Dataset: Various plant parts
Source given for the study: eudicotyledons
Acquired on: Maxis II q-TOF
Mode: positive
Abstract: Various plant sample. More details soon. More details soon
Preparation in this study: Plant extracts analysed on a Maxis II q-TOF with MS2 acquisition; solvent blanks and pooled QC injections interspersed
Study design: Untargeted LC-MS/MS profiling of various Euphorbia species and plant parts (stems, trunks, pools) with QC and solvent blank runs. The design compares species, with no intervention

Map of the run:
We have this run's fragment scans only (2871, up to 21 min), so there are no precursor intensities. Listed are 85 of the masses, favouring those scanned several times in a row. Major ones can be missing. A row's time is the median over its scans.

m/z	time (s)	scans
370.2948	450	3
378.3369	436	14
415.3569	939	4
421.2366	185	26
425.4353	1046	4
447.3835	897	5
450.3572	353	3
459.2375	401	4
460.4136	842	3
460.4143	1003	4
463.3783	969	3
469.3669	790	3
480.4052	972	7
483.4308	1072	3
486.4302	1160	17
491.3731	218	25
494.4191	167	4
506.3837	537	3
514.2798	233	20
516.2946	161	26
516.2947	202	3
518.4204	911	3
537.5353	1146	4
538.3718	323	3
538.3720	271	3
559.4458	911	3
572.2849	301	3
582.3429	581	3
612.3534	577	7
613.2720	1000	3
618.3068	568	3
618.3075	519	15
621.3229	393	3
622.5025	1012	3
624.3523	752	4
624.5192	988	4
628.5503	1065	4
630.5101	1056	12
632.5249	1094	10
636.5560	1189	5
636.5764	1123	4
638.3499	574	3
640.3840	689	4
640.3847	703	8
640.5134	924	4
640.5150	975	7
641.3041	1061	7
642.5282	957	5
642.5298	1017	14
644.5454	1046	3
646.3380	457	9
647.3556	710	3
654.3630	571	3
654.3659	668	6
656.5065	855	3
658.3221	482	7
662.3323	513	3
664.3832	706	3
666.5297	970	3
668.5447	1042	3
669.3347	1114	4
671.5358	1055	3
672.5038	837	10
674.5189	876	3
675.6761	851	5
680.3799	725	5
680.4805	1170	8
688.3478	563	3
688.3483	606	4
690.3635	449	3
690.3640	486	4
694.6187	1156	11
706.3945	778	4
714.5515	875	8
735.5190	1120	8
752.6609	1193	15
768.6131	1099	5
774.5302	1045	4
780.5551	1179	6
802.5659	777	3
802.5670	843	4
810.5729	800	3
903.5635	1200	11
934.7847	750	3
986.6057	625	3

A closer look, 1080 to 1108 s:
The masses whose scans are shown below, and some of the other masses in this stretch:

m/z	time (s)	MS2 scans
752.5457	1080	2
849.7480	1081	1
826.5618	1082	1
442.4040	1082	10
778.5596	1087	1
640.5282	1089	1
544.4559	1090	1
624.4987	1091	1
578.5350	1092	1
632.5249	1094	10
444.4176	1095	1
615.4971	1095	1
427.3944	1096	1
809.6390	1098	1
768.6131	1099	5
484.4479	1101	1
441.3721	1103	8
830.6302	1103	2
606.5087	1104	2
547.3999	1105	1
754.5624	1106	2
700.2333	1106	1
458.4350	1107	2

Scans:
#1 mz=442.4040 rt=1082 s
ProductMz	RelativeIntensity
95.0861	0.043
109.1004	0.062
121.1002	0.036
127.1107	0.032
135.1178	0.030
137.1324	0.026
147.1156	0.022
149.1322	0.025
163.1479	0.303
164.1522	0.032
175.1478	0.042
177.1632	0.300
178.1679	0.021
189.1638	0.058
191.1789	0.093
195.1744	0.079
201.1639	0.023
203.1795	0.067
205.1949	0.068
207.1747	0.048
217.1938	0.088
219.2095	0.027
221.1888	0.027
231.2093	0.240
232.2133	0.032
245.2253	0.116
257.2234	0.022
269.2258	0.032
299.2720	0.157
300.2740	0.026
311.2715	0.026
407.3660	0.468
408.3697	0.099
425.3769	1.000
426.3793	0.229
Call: C30H52NO+; most likely C30H48O as [M+NH4]+. No structure assigned. A better scan would help confirm this.
Peaks: 95.0861 C7H11+; 109.1004 C8H13+; 163.1479 C12H19+; 175.1478 C13H19+; 177.1632 C13H21+; 189.1638 C14H21+; 191.1789 C14H23+; 195.1744 C13H23O+; 203.1795 C15H23+; 205.1949 C15H25+; 207.1747 C14H23O+; 217.1938 C16H25+; 231.2093 C17H27+; 245.2253 C18H29+; 299.2720 C22H35+; 407.3660 C30H47+; 425.3769 C30H49O+

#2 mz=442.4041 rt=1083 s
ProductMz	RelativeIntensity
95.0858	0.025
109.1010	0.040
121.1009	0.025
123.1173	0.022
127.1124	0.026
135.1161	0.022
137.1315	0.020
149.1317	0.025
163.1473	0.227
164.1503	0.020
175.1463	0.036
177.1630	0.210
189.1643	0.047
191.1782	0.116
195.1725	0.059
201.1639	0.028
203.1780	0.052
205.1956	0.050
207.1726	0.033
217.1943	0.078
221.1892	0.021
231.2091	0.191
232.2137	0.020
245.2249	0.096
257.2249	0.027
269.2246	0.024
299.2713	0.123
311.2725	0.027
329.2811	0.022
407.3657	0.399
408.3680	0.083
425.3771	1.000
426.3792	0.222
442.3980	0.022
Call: C30H52NO+; most likely C30H48O as [M+NH4]+. No structure assigned. A better scan would help confirm this.
Peaks: 109.1010 C8H13+; 163.1473 C12H19+; 177.1630 C13H21+; 189.1643 C14H21+; 191.1782 C14H23+; 195.1725 C13H23O+; 203.1780 C15H23+; 205.1956 C15H25+; 217.1943 C16H25+; 231.2091 C17H27+; 245.2249 C18H29+; 299.2713 C22H35+; 407.3657 C30H47+; 425.3771 C30H49O+; 442.3980 C30H52NO+ precursor

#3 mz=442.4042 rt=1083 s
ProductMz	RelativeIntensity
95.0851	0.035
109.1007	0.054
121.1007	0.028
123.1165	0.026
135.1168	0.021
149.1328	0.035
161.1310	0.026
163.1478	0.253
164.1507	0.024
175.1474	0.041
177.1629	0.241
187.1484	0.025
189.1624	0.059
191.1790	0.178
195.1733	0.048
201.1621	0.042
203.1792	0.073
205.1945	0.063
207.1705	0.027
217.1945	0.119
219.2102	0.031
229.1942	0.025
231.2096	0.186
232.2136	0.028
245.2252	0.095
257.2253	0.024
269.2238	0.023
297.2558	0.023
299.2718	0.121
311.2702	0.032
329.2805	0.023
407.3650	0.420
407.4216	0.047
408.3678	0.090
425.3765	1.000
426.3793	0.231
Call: C30H52NO+; most likely C30H48O as [M+NH4]+. No structure assigned. A better scan would help confirm this.
Peaks: 109.1007 C8H13+; 163.1478 C12H19+; 175.1474 C13H19+; 177.1629 C13H21+; 189.1624 C14H21+; 191.1790 C14H23+; 195.1733 C13H23O+; 201.1621 C15H21+; 203.1792 C15H23+; 205.1945 C15H25+; 217.1945 C16H25+; 231.2096 C17H27+; 245.2252 C18H29+; 299.2718 C22H35+; 407.3650 C30H47+; 425.3765 C30H49O+

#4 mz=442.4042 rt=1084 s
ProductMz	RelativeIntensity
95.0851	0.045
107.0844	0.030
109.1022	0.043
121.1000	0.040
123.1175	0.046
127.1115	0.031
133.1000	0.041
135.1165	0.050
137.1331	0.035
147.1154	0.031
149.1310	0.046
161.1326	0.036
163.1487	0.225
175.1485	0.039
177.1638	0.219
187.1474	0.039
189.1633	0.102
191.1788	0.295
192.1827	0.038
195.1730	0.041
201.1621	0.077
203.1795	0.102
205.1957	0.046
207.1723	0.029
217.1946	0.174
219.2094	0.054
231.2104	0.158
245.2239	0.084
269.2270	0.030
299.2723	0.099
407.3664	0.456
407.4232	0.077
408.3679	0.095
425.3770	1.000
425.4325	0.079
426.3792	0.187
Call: C30H52NO+; most likely C30H48O as [M+NH4]+. No structure assigned. A better scan would help confirm this.
Peaks: 95.0851 C7H11+; 135.1165 C10H15+; 149.1310 C11H17+; 177.1638 C13H21+; 189.1633 C14H21+; 191.1788 C14H23+; 195.1730 C13H23O+; 201.1621 C15H21+; 203.1795 C15H23+; 205.1957 C15H25+; 217.1946 C16H25+; 219.2094 C16H27+; 231.2104 C17H27+; 245.2239 C18H29+; 299.2723 C22H35+; 407.3664 C30H47+; 425.3770 C30H49O+

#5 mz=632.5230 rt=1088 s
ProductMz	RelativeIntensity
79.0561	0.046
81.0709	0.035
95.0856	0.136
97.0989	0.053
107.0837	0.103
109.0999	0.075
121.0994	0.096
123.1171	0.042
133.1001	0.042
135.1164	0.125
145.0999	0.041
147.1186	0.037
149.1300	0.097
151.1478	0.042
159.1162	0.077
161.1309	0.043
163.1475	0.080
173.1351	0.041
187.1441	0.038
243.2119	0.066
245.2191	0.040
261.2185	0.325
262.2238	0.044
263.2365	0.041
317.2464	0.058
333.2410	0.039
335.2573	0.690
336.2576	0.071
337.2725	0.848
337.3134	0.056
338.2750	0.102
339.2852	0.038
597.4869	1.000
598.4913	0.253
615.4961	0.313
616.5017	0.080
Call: DG 18:2_18:3, C39H66O5, [M+NH4]+; diacylglycerol by its class-specific fragments. Chain lengths come from the fragments; sn-positions and double-bond positions are open.
Peaks: 95.0856 C7H11+; 109.0999 C8H13+; 123.1171 C9H15+; 135.1164 C10H15+; 145.0999 C11H13+; 151.1478 C11H19+; 159.1162 C12H15+; 161.1309 C12H17+; 163.1475 C12H19+; 263.2365 C18H31O+; 317.2464 C21H33O2+; 335.2573 C21H35O3+; 337.2725 C21H37O3+; 597.4869 C39H65O4+; 615.4961 C39H67O5+

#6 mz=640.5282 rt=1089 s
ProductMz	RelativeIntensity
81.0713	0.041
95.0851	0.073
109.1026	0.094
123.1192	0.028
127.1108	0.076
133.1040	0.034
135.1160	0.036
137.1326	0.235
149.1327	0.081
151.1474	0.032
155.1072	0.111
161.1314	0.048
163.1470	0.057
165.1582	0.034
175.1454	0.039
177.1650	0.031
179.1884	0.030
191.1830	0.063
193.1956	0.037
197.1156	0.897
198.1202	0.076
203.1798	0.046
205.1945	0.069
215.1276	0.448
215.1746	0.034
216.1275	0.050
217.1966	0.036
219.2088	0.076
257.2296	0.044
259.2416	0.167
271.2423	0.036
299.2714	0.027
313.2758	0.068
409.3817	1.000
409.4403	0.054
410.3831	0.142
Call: C41H70NO4+; most likely C41H66O4 as [M+NH4]+. No structure assigned. Class: Prenol lipids.
Peaks: 95.0851 C7H11+; 127.1108 C8H15O+; 137.1326 C10H17+; 149.1327 C11H17+; 161.1314 C12H17+; 163.1470 C12H19+; 197.1156 C11H17O3+; 203.1798 C15H23+; 205.1945 C15H25+; 215.1276 C11H19O4+; 219.2088 C16H27+; 259.2416 C19H31+; 409.3817 C30H49+; 409.4403 C28H57O+

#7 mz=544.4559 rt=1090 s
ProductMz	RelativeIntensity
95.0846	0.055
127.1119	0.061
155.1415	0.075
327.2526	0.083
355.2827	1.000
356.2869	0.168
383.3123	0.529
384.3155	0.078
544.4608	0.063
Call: C31H62NO6+; most likely C31H58O6 as [M+NH4]+. No structure assigned.
Peaks: 95.0846 C7H11+; 127.1119 C8H15O+; 155.1415 C10H19O+; 327.2526 C19H35O4+; 355.2827 C21H39O4+; 383.3123 C23H43O4+; 544.4608 C31H62NO6+ precursor

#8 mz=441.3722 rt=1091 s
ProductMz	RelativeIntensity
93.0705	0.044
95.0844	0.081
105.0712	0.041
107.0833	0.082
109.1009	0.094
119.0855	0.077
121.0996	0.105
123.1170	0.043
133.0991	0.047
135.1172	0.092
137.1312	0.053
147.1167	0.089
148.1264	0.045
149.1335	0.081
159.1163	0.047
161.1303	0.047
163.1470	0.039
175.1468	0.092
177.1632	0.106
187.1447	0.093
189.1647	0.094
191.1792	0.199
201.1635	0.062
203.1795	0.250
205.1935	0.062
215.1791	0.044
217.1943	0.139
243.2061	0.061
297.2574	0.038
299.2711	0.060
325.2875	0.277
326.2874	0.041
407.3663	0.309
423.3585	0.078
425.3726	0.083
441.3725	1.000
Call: The ion is C30H49O2+. Class: Prenol lipids.
Peaks: 93.0705 C7H9+; 95.0844 C7H11+; 109.1009 C8H13+; 119.0855 C9H11+; 123.1170 C9H15+; 135.1172 C10H15+; 137.1312 C10H17+; 147.1167 C11H15+; 159.1163 C12H15+; 163.1470 C12H19+; 175.1468 C13H19+; 177.1632 C13H21+; 191.1792 C14H23+; 201.1635 C15H21+; 203.1795 C15H23+; 205.1935 C15H25+; 215.1791 C16H23+; 217.1943 C16H25+; 297.2574 C22H33+; 299.2711 C22H35+; 325.2875 C24H37+; 423.3585 C30H47O+; 441.3725 C30H49O2+ precursor

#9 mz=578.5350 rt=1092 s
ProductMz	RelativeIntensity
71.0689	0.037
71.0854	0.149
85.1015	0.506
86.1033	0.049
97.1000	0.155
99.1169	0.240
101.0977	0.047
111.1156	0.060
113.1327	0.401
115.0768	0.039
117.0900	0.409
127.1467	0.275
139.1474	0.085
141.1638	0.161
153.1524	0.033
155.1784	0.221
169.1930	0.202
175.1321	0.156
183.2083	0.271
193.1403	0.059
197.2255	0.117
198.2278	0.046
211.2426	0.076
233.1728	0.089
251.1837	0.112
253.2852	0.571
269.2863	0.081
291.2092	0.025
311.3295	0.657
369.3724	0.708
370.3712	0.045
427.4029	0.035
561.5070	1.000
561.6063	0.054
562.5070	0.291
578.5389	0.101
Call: C33H72NO6+; most likely C33H68O6 as [M+NH4]+. No structure assigned. Class: Organooxygen compounds.
Structure candidates for C33H68O6 [M+NH4]+, most likely first: CCCCCCCCCCCCCCCCCCOCC(C)OCC(C)OCC(C)OCC(C)OCC(C)O 0.10; not listed 0.90
Peaks: 71.0854 C5H11+; 85.1015 C6H13+; 97.1000 C7H13+; 99.1169 C7H15+; 111.1156 C8H15+; 113.1327 C8H17+; 117.0900 C6H13O2+; 127.1467 C9H19+; 139.1474 C10H19+; 141.1638 C10H21+; 155.1784 C11H23+; 175.1321 C9H19O3+; 197.2255 C14H29+; 211.2426 C15H31+; 233.1728 C12H25O4+; 251.1837 C12H27O5+; 311.3295 C21H43O+; 561.5070 C33H69O6+; 578.5389 C33H72NO6+ precursor

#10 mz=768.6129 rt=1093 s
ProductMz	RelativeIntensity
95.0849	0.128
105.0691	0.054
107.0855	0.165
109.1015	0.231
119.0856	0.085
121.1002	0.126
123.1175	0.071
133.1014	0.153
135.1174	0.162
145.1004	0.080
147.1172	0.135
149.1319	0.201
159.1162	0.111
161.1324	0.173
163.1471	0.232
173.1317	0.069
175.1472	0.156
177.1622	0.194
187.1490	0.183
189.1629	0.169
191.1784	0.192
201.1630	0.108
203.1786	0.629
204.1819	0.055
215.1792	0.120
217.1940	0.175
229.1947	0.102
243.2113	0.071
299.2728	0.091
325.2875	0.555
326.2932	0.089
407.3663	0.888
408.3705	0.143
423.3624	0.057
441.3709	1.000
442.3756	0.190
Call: C48H82NO6+; most likely C48H78O6 as [M+NH4]+. No structure assigned.
Peaks: 95.0849 C7H11+; 105.0691 C8H9+; 107.0855 C8H11+; 109.1015 C8H13+; 119.0856 C9H11+; 145.1004 C11H13+; 147.1172 C11H15+; 149.1319 C11H17+; 159.1162 C12H15+; 161.1324 C12H17+; 163.1471 C12H19+; 173.1317 C13H17+; 175.1472 C13H19+; 177.1622 C13H21+; 189.1629 C14H21+; 191.1784 C14H23+; 201.1630 C15H21+; 203.1786 C15H23+; 215.1792 C16H23+; 217.1940 C16H25+; 229.1947 C17H25+; 243.2113 C18H27+; 299.2728 C22H35+; 325.2875 C24H37+; 407.3663 C30H47+; 423.3624 C30H47O+; 441.3709 C30H49O2+

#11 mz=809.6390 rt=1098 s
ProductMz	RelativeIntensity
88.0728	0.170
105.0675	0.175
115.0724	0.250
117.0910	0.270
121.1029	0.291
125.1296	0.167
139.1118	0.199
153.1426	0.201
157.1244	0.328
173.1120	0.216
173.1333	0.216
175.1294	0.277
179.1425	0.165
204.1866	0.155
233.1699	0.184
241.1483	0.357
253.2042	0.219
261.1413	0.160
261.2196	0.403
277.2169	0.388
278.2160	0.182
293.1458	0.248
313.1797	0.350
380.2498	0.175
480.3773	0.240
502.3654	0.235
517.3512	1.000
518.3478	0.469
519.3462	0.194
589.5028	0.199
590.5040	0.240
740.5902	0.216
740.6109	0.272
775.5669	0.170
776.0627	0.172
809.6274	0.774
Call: Tentative composition C50H85N2O6+. This ion alone may not settle the call.

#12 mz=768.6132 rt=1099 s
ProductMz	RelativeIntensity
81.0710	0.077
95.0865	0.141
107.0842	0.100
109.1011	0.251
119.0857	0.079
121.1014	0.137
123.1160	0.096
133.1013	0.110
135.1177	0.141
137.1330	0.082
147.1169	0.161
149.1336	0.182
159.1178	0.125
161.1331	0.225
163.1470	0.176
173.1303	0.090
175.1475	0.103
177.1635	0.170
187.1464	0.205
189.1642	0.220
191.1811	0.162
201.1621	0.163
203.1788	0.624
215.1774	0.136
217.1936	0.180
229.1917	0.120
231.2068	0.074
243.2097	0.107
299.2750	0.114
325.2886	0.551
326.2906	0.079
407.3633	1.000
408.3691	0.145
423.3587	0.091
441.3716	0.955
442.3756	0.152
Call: C48H82NO6+; most likely C48H78O6 as [M+NH4]+. No structure assigned.
Peaks: 107.0842 C8H11+; 109.1011 C8H13+; 119.0857 C9H11+; 123.1160 C9H15+; 137.1330 C10H17+; 147.1169 C11H15+; 163.1470 C12H19+; 175.1475 C13H19+; 177.1635 C13H21+; 187.1464 C14H19+; 189.1642 C14H21+; 201.1621 C15H21+; 203.1788 C15H23+; 215.1774 C16H23+; 217.1936 C16H25+; 243.2097 C18H27+; 325.2886 C24H37+; 407.3633 C30H47+; 423.3587 C30H47O+; 441.3716 C30H49O2+

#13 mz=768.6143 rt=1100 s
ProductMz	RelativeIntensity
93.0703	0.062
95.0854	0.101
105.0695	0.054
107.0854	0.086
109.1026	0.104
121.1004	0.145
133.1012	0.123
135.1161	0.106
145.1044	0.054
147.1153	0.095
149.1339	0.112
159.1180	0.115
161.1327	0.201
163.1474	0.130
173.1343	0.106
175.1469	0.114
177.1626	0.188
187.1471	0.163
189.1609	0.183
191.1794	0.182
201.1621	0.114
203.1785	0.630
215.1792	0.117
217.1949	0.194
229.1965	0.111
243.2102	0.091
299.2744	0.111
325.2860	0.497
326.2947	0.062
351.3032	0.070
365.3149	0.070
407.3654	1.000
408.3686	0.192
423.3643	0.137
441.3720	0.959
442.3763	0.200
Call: C48H82NO6+; most likely C48H78O6 as [M+NH4]+. No structure assigned.
Peaks: 93.0703 C7H9+; 95.0854 C7H11+; 105.0695 C8H9+; 107.0854 C8H11+; 135.1161 C10H15+; 147.1153 C11H15+; 161.1327 C12H17+; 163.1474 C12H19+; 175.1469 C13H19+; 177.1626 C13H21+; 187.1471 C14H19+; 191.1794 C14H23+; 201.1621 C15H21+; 203.1785 C15H23+; 215.1792 C16H23+; 217.1949 C16H25+; 243.2102 C18H27+; 325.2860 C24H37+; 351.3032 C26H39+; 407.3654 C30H47+; 441.3720 C30H49O2+

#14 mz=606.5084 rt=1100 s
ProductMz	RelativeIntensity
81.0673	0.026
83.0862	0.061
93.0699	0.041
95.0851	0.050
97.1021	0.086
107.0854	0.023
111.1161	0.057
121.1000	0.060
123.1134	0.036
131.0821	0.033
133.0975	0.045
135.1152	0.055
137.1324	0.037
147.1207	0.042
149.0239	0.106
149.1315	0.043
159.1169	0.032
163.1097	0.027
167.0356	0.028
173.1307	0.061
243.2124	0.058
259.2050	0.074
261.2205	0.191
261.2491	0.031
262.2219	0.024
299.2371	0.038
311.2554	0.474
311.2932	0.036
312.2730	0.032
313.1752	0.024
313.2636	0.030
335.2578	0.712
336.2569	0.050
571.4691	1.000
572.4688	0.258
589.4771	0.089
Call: The ion is C37H68NO5+.
Peaks: 83.0862 C6H11+; 93.0699 C7H9+; 95.0851 C7H11+; 111.1161 C8H15+; 149.1315 C11H17+; 259.2050 C18H27O+; 261.2205 C18H29O+; 311.2554 C19H35O3+; 335.2578 C21H35O3+; 571.4691 C37H63O4+; 572.4688 C36H62NO4+; 589.4771 C37H65O5+

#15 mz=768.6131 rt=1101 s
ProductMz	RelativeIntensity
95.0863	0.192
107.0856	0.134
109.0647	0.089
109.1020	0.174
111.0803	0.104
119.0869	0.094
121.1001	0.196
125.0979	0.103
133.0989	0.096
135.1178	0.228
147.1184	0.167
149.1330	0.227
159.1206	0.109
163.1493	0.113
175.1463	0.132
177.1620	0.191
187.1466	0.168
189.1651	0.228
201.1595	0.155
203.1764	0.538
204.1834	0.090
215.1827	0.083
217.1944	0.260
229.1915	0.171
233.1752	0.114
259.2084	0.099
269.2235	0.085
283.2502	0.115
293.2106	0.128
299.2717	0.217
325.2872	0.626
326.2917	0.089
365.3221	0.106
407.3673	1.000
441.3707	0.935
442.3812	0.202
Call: C48H82NO6+; most likely C48H78O6 as [M+NH4]+. No structure assigned.
Peaks: 107.0856 C8H11+; 109.0647 C7H9O+; 111.0803 C7H11O+; 149.1330 C11H17+; 175.1463 C13H19+; 187.1466 C14H19+; 217.1944 C16H25+; 233.1752 C12H25O4+; 293.2106 C18H29O3+; 299.2717 C22H35+; 325.2872 C24H37+; 407.3673 C30H47+; 441.3707 C30H49O2+; 442.3812 C30H50O2+•

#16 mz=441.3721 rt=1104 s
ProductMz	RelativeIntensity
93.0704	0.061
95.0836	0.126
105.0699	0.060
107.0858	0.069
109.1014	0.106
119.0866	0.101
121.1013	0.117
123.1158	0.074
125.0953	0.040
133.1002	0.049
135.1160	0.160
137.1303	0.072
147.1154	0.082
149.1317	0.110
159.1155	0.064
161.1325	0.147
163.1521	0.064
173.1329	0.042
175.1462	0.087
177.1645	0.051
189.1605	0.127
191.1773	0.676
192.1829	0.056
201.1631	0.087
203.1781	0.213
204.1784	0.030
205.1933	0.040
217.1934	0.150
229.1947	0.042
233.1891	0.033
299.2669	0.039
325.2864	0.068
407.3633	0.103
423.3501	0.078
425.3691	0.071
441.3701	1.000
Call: The ion is C30H49O2+.

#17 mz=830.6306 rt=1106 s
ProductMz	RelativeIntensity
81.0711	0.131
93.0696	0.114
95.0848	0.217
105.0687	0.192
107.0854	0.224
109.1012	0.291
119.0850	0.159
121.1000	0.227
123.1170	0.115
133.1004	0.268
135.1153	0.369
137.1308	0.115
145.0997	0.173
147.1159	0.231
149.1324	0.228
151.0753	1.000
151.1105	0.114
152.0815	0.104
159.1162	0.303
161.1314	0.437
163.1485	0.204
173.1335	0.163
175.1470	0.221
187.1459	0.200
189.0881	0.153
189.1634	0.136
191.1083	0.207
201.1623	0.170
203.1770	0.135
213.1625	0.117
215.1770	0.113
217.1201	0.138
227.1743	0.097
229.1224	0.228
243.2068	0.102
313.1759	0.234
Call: By mass alone: 163.1485 C12H19+, 161.1314 C12H17+, 159.1162 C12H15+, 149.1324 C11H17+, 147.1159 C11H15+, 123.1170 C9H15+, 119.0850 C9H11+, 109.1012 C8H13+, 107.0854 C8H11+, 105.0687 C8H9+, 95.0848 C7H11+, 93.0696 C7H9+.

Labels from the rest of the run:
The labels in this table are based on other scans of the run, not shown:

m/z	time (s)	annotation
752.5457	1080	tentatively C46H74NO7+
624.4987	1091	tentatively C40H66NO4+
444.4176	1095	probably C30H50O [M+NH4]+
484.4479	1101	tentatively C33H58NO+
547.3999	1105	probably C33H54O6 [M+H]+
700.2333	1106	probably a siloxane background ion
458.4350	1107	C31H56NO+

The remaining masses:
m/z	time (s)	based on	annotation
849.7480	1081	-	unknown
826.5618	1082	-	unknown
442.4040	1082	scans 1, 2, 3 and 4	probably C30H48O [M+NH4]+
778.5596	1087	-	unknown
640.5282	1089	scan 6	probably C41H66O4 [M+NH4]+
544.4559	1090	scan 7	probably C31H58O6 [M+NH4]+
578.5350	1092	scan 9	probably C33H68O6 [M+NH4]+
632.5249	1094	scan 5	DG 18:2_18:3, C39H66O5 [M+NH4]+
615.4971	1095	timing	probably [M+H]+ of the molecule that gives 632.5249 (DG 18:2_18:3)
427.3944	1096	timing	probably [M+H]+ of the molecule that gives 444.4176 (C30H50O)
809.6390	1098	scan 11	tentatively C50H85N2O6+
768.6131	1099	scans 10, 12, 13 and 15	probably C48H78O6 [M+NH4]+
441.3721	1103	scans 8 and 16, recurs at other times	C30H49O2+ (perhaps background, or a peak's tail)
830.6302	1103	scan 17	unknown
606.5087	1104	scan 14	C37H68NO5+
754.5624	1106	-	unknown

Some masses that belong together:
- At 1094 s, 2 masses probably come from one molecule, DG 18:2_18:3 (C39H66O5): 632.5249 [M+NH4]+ and 615.4971 [M+H]+.
- At 1095 s, 2 masses probably come from one molecule, C30H50O: 444.4176 [M+NH4]+ and 427.3944 [M+H]+.